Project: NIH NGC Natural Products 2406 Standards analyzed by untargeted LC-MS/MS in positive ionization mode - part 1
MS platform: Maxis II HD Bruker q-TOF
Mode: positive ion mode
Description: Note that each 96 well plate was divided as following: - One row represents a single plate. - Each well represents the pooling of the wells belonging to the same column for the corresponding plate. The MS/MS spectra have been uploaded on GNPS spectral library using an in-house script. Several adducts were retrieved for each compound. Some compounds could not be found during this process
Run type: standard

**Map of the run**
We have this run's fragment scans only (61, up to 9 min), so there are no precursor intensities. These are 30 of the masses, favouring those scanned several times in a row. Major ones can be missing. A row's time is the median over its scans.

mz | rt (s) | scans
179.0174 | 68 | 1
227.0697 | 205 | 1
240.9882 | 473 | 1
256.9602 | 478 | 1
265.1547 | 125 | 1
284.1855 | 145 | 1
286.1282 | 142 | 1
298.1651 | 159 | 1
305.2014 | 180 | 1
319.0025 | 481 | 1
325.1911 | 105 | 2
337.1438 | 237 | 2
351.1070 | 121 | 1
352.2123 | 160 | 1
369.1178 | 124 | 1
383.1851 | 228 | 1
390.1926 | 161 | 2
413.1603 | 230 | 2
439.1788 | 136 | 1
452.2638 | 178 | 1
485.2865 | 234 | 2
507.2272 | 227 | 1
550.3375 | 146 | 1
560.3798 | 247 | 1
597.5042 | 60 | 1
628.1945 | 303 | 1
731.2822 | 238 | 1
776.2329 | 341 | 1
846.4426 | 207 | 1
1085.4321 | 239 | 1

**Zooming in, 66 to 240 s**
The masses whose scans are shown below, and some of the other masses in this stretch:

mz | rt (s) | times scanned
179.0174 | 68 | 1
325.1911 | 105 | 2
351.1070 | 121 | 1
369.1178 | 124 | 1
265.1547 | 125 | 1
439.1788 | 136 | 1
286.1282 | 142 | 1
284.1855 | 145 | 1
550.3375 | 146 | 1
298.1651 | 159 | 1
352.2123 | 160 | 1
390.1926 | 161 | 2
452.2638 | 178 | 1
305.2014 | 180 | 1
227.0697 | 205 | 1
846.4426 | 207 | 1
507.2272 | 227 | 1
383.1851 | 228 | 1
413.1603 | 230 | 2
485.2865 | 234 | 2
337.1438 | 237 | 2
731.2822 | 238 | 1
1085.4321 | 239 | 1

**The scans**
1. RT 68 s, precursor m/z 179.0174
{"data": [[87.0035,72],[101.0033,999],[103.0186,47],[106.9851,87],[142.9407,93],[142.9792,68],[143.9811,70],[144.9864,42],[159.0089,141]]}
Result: The ion is C4H12NaO2S2+. This ion alone may not settle the call. Estimated probability 0.95.
Peaks: 101.0033: C2H6NaOS+ (C2H6OS lost)

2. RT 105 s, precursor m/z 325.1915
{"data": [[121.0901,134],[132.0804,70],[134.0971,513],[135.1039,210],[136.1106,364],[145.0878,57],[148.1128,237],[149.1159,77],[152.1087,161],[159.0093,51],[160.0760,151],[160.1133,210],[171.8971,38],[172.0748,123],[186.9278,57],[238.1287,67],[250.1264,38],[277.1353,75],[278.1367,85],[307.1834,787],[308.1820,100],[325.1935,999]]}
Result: Ion formula probably C20H25N2O2+. Estimated probability 0.80.
Peaks: 132.0804: C9H10N+ (C11H15NO2 lost); 134.0971: C9H12N+ (C11H13NO2 lost); 136.1106: C9H14N+ (C11H11NO2 lost); 148.1128: C10H14N+ (C10H11NO2 lost); 152.1087: C9H14NO+ (C11H11NO lost); 160.0760: C10H10NO+ (C10H15NO lost); 160.1133: C11H14N+ (C9H11NO2 lost); 172.0748: C11H10NO+ (C9H15NO lost); 277.1353: C18H17N2O+; 307.1834: C20H23N2O+ (H2O lost); 325.1935: precursor

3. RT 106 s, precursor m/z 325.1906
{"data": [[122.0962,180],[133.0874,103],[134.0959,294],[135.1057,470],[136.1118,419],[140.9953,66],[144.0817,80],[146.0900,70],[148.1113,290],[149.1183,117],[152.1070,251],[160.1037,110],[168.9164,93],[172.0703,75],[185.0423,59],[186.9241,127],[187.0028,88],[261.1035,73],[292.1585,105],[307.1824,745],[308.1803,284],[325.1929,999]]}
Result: The ion is C20H25N2O2+. Estimated probability 0.99.
Peaks: 122.0962: C8H12N+; 134.0959: C9H12N+ (C11H13NO2 lost); 136.1118: C9H14N+ (C11H11NO2 lost); 144.0817: C10H10N+ (C10H15NO2 lost); 148.1113: C10H14N+ (C10H11NO2 lost); 152.1070: C9H14NO+ (C11H11NO lost); 307.1824: C20H23N2O+ (H2O lost); 325.1929: precursor

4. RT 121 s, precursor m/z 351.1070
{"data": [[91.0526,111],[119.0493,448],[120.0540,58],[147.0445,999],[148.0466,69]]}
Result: The ion is C17H19O8+. Estimated probability 1.00. Likely class: Cinnamic acids and derivatives.
Peaks: 91.0526: C7H7+; 119.0493: C8H7O+; 147.0445: C9H7O2+

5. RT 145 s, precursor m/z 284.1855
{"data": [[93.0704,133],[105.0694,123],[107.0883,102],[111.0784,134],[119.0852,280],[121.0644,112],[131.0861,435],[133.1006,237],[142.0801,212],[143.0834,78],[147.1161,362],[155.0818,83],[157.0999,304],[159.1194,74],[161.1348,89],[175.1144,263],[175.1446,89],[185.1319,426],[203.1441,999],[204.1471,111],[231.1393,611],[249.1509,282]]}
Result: Likely CC1=C2C3OC(=O)C(C)C3(O)CCC2(C)CCC1O (C15H22O4, [M+NH4]+). Estimated probability 0.80.
Ranked candidates for C15H22O4 [M+NH4]+: CC1=C2C3OC(=O)C(C)C3(O)CCC2(C)CCC1O (0.80); Artemin, C=C1CCC(O)C2(C)CCC3C(C)C(=O)OC3C12O (0.06); something else (0.14)
Peaks: 93.0704: C7H9+ (C8H17NO4 lost); 105.0694: C8H9+ (C7H17NO4 lost); 119.0852: C9H11+ (C6H15NO4 lost); 121.0644: C8H9O+ (C7H17NO3 lost); 131.0861: C10H11+; 133.1006: C10H13+ (C5H13NO4 lost); 147.1161: C11H15+ (C4H11NO4 lost); 157.0999: C12H13+; 185.1319: C14H17+; 203.1441: C14H19O+; 231.1393: C15H19O2+ (2 H2O + NH3 lost); 249.1509: C15H21O3+ (H2O + NH3 lost)

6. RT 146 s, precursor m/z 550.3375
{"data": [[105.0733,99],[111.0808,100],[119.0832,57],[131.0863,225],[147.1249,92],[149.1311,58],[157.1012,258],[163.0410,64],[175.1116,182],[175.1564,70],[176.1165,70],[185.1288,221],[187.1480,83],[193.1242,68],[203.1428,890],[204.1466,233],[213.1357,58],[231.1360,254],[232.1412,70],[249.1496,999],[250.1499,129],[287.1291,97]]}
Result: Appears at about the same time as scan 5, and the two masses fit one molecule, C15H22O4, as [M+NH4]+ there and [2M+NH4]+ here. Likely CC1=C2C3OC(=O)C(C)C3(O)CCC2(C)CCC1O (C15H22O4, [2M+NH4]+). This ion alone may not settle the call. Estimated probability 0.74.
Peaks: 111.0808: C7H11O+; 131.0863: C10H11+; 149.1311: C11H17+; 157.1012: C12H13+; 175.1116: C12H15O+; 187.1480: C14H19+; 193.1242: C12H17O2+; 203.1428: C14H19O+; 231.1360: C15H19O2+; 249.1496: C15H21O3+; 287.1291: C17H19O4+

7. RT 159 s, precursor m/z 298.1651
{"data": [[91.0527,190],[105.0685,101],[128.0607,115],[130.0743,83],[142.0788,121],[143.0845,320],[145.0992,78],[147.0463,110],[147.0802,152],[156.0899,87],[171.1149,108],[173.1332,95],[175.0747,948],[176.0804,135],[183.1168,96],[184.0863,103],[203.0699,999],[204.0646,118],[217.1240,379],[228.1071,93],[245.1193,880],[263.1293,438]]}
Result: The ion is C15H24NO5+. Estimated probability 0.99.
Ranked candidates for C15H20O5 [M+NH4]+: CC(C)C1CCC2=C(C(=O)OC2)C1C=C(CO)C(=O)O (0.24); Koningic acid, CC(C)C1CCC2(CO2)C2C(=O)OCC(C(=O)O)=CC12 (0.04); something else (0.72)
Peaks: 91.0527: C7H7+; 105.0685: C8H9+ (C7H15NO5 lost); 143.0845: C11H11+; 147.0802: C10H11O+ (C5H13NO4 lost); 173.1332: C13H17+ (C2H7NO5 lost); 183.1168: C14H15+; 203.0699: C12H11O3+; 217.1240: C14H17O2+; 245.1193: C15H17O3+ (2 H2O + NH3 lost); 263.1293: C15H19O4+ (H2O + NH3 lost)

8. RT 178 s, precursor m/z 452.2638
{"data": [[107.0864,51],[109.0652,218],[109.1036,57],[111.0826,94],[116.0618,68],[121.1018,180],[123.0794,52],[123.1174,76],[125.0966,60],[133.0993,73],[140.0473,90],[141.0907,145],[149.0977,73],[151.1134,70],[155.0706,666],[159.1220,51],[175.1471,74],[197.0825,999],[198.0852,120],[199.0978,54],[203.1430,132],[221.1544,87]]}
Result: Tentatively Penicyrone B, COc1c(C)c(C(C)(O)C=C(C)C(O)C(C)=CC2(C)OC(C)C3(C)OC23)oc(=O)c1C or a related isomer (C24H34O7, [M+NH4]+). Estimated probability 0.57.
Ranked candidates for C24H34O7 [M+NH4]+: Penicyrone B, COc1c(C)c(C(C)(O)C=C(C)C(O)C(C)=CC2(C)OC(C)C3(C)OC23)oc(=O)c1C (0.47); Verrucosidinol, COc1c(C)c(C(C)(O)C(O)C(C)=CC(C)=CC2(C)OC(C)C3(C)OC23)oc(=O)c1C (0.40); Methyl norpenicyrone, COc1cc(=O)oc(C(C)(O)C=C(C)C(OC)C(C)=CC2(C)OC(C)C3(C)OC23)c1C (0.05); something else (0.08)
Peaks: 107.0864: C8H11+; 109.0652: C7H9O+; 121.1018: C9H13+; 123.0794: C8H11O+; 123.1174: C9H15+; 125.0966: C8H13O+; 141.0907: C8H13O2+; 149.0977: C10H13O+; 151.1134: C10H15O+; 155.0706: C8H11O3+; 175.1471: C13H19+; 197.0825: C10H13O4+; 199.0978: C10H15O4+; 203.1430: C14H19O+; 221.1544: C14H21O2+

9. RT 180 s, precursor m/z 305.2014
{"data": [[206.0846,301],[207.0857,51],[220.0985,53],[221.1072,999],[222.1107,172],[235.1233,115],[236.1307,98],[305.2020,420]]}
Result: The ion is C21H25N2+. Estimated probability 0.98.
Peaks: 221.1072: C15H13N2+ (C6H12 lost); 235.1233: C16H15N2+ (C5H10 lost); 305.2020: precursor

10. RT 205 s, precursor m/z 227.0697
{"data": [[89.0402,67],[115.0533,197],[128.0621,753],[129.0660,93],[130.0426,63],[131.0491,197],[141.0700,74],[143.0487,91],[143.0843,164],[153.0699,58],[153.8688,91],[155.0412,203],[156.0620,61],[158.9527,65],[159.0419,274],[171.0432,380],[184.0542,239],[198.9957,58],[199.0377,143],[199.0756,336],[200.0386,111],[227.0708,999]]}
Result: The ion is C14H11O3+. Estimated probability 0.94.
Peaks: 89.0402: C7H5+ (C7H6O3 lost); 115.0533: C9H7+ (C5H4O3 lost); 131.0491: C9H7O+ (C5H4O2 lost); 141.0700: C11H9+ (C3H2O3 lost); 143.0487: C10H7O+ (C4H4O2 lost); 143.0843: C11H11+ (C3O3 lost); 153.0699: C12H9+ (C2H2O3 lost); 171.0432: C11H7O2+ (C3H4O lost); 199.0377: C12H7O3+ (C2H4 lost); 199.0756: C13H11O2+ (CO lost); 227.0708: precursor

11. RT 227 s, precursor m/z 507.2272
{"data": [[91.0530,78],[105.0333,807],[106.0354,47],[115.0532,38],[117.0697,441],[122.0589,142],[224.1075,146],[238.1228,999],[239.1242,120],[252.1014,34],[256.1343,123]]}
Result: Asperphenamate, O=C(NC(COC(=O)C(Cc1ccccc1)NC(=O)c1ccccc1)Cc1ccccc1)c1ccccc1; C32H30N2O4, [M+H]+. No standard was run. Estimated probability 0.99. Likely class: Carboxylic acids and derivatives.
Ranked candidates for C32H30N2O4 [M+H]+: Asperphenamate, O=C(NC(COC(=O)C(Cc1ccccc1)NC(=O)c1ccccc1)Cc1ccccc1)c1ccccc1 (0.99); something else (0.01)
Peaks: 91.0530: C7H7+ benzyl/tropylium; 105.0333: C7H5O+ benzoyl; 117.0697: C9H9+; 122.0589: C7H8NO+ from *NC(=O)c1ccccc1; 224.1075: C15H14NO+ from *C(Cc1ccccc1)NC(=O)c1ccccc1; 238.1228: C16H16NO+ from *CC(Cc1ccccc1)NC(=O)c1ccccc1; 256.1343: C16H18NO2+

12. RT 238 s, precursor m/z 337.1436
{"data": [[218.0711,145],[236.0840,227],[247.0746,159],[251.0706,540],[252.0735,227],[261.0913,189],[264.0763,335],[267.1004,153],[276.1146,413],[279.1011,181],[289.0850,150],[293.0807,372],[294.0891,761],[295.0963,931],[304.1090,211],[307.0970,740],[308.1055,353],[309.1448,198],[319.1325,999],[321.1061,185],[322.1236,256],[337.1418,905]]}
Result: Tentatively COc1cc(O)c2c(c1)C(O)(CC=C(C)C)c1cc(C)cc(O)c1C2=O (C21H22O5, [M+H-H2O]+). Estimated probability 0.66.
Ranked candidates for C21H22O5 [M+H-H2O]+: COc1cc(O)c2c(c1)C(O)(CC=C(C)C)c1cc(C)cc(O)c1C2=O (0.66); something else (0.34)
Peaks: 247.0746: C17H11O2+ (C4H10O2 lost); 251.0706: C16H11O3+ (C5H10O lost); 261.0913: C18H13O2+ (C3H8O2 lost); 267.1004: C17H15O3+ (C4H6O lost); 279.1011: C18H15O3+ (C3H6O lost); 289.0850: C19H13O3+; 293.0807: C18H13O4+ (C3H8 lost); 295.0963: C18H15O4+ (C3H6 lost); 307.0970: C19H15O4+ (C2H6 lost); 319.1325: C21H19O3+ (H2O lost); 337.1418: precursor

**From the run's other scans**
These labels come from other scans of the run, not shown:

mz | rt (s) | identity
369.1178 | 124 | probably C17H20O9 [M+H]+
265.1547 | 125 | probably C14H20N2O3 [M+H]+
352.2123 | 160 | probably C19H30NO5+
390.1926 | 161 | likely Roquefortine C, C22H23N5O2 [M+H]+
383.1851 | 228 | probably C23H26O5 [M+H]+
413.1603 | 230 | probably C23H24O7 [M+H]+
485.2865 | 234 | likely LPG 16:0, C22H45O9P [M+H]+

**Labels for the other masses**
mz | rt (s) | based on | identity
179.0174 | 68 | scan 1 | probably C4H12NaO2S2+
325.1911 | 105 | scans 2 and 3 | tentatively C20H25N2O2+
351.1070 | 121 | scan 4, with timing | probably [M+H-H2O]+ of the molecule that gives 369.1178 (C17H20O9)
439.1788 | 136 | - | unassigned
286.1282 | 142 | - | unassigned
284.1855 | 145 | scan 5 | likely CC1=C2C3OC(=O)C(C)C3(O)CCC2(C)CCC1O, C15H22O4 [M+NH4]+
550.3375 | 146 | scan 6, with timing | probably [2M+NH4]+ of the molecule that gives 284.1855 (likely CC1=C2C3OC(=O)C(C)C3(O)CCC2(C)CCC1O)
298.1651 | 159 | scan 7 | C15H24NO5+
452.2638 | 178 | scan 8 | tentatively Penicyrone B or an isomer, C24H34O7 [M+NH4]+
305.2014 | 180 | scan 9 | C21H25N2+
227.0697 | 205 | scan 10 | C14H11O3+
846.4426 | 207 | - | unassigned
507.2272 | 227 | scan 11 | Asperphenamate, C32H30N2O4 [M+H]+
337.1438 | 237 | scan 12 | tentatively COc1cc(O)c2c(c1)C(O)(CC=C(C)C)c1cc(C)cc(O)c1C2=O, C21H22O5 [M+H-H2O]+
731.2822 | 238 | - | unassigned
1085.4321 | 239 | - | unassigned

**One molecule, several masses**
- At 124 s, 2 masses probably come from one molecule, C17H20O9: 369.1178 [M+H]+ and 351.1070 [M+H-H2O]+.
- At 145 s, 2 masses probably come from one molecule, likely CC1=C2C3OC(=O)C(C)C3(O)CCC2(C)CCC1O (C15H22O4): 284.1855 [M+NH4]+ and 550.3375 [2M+NH4]+.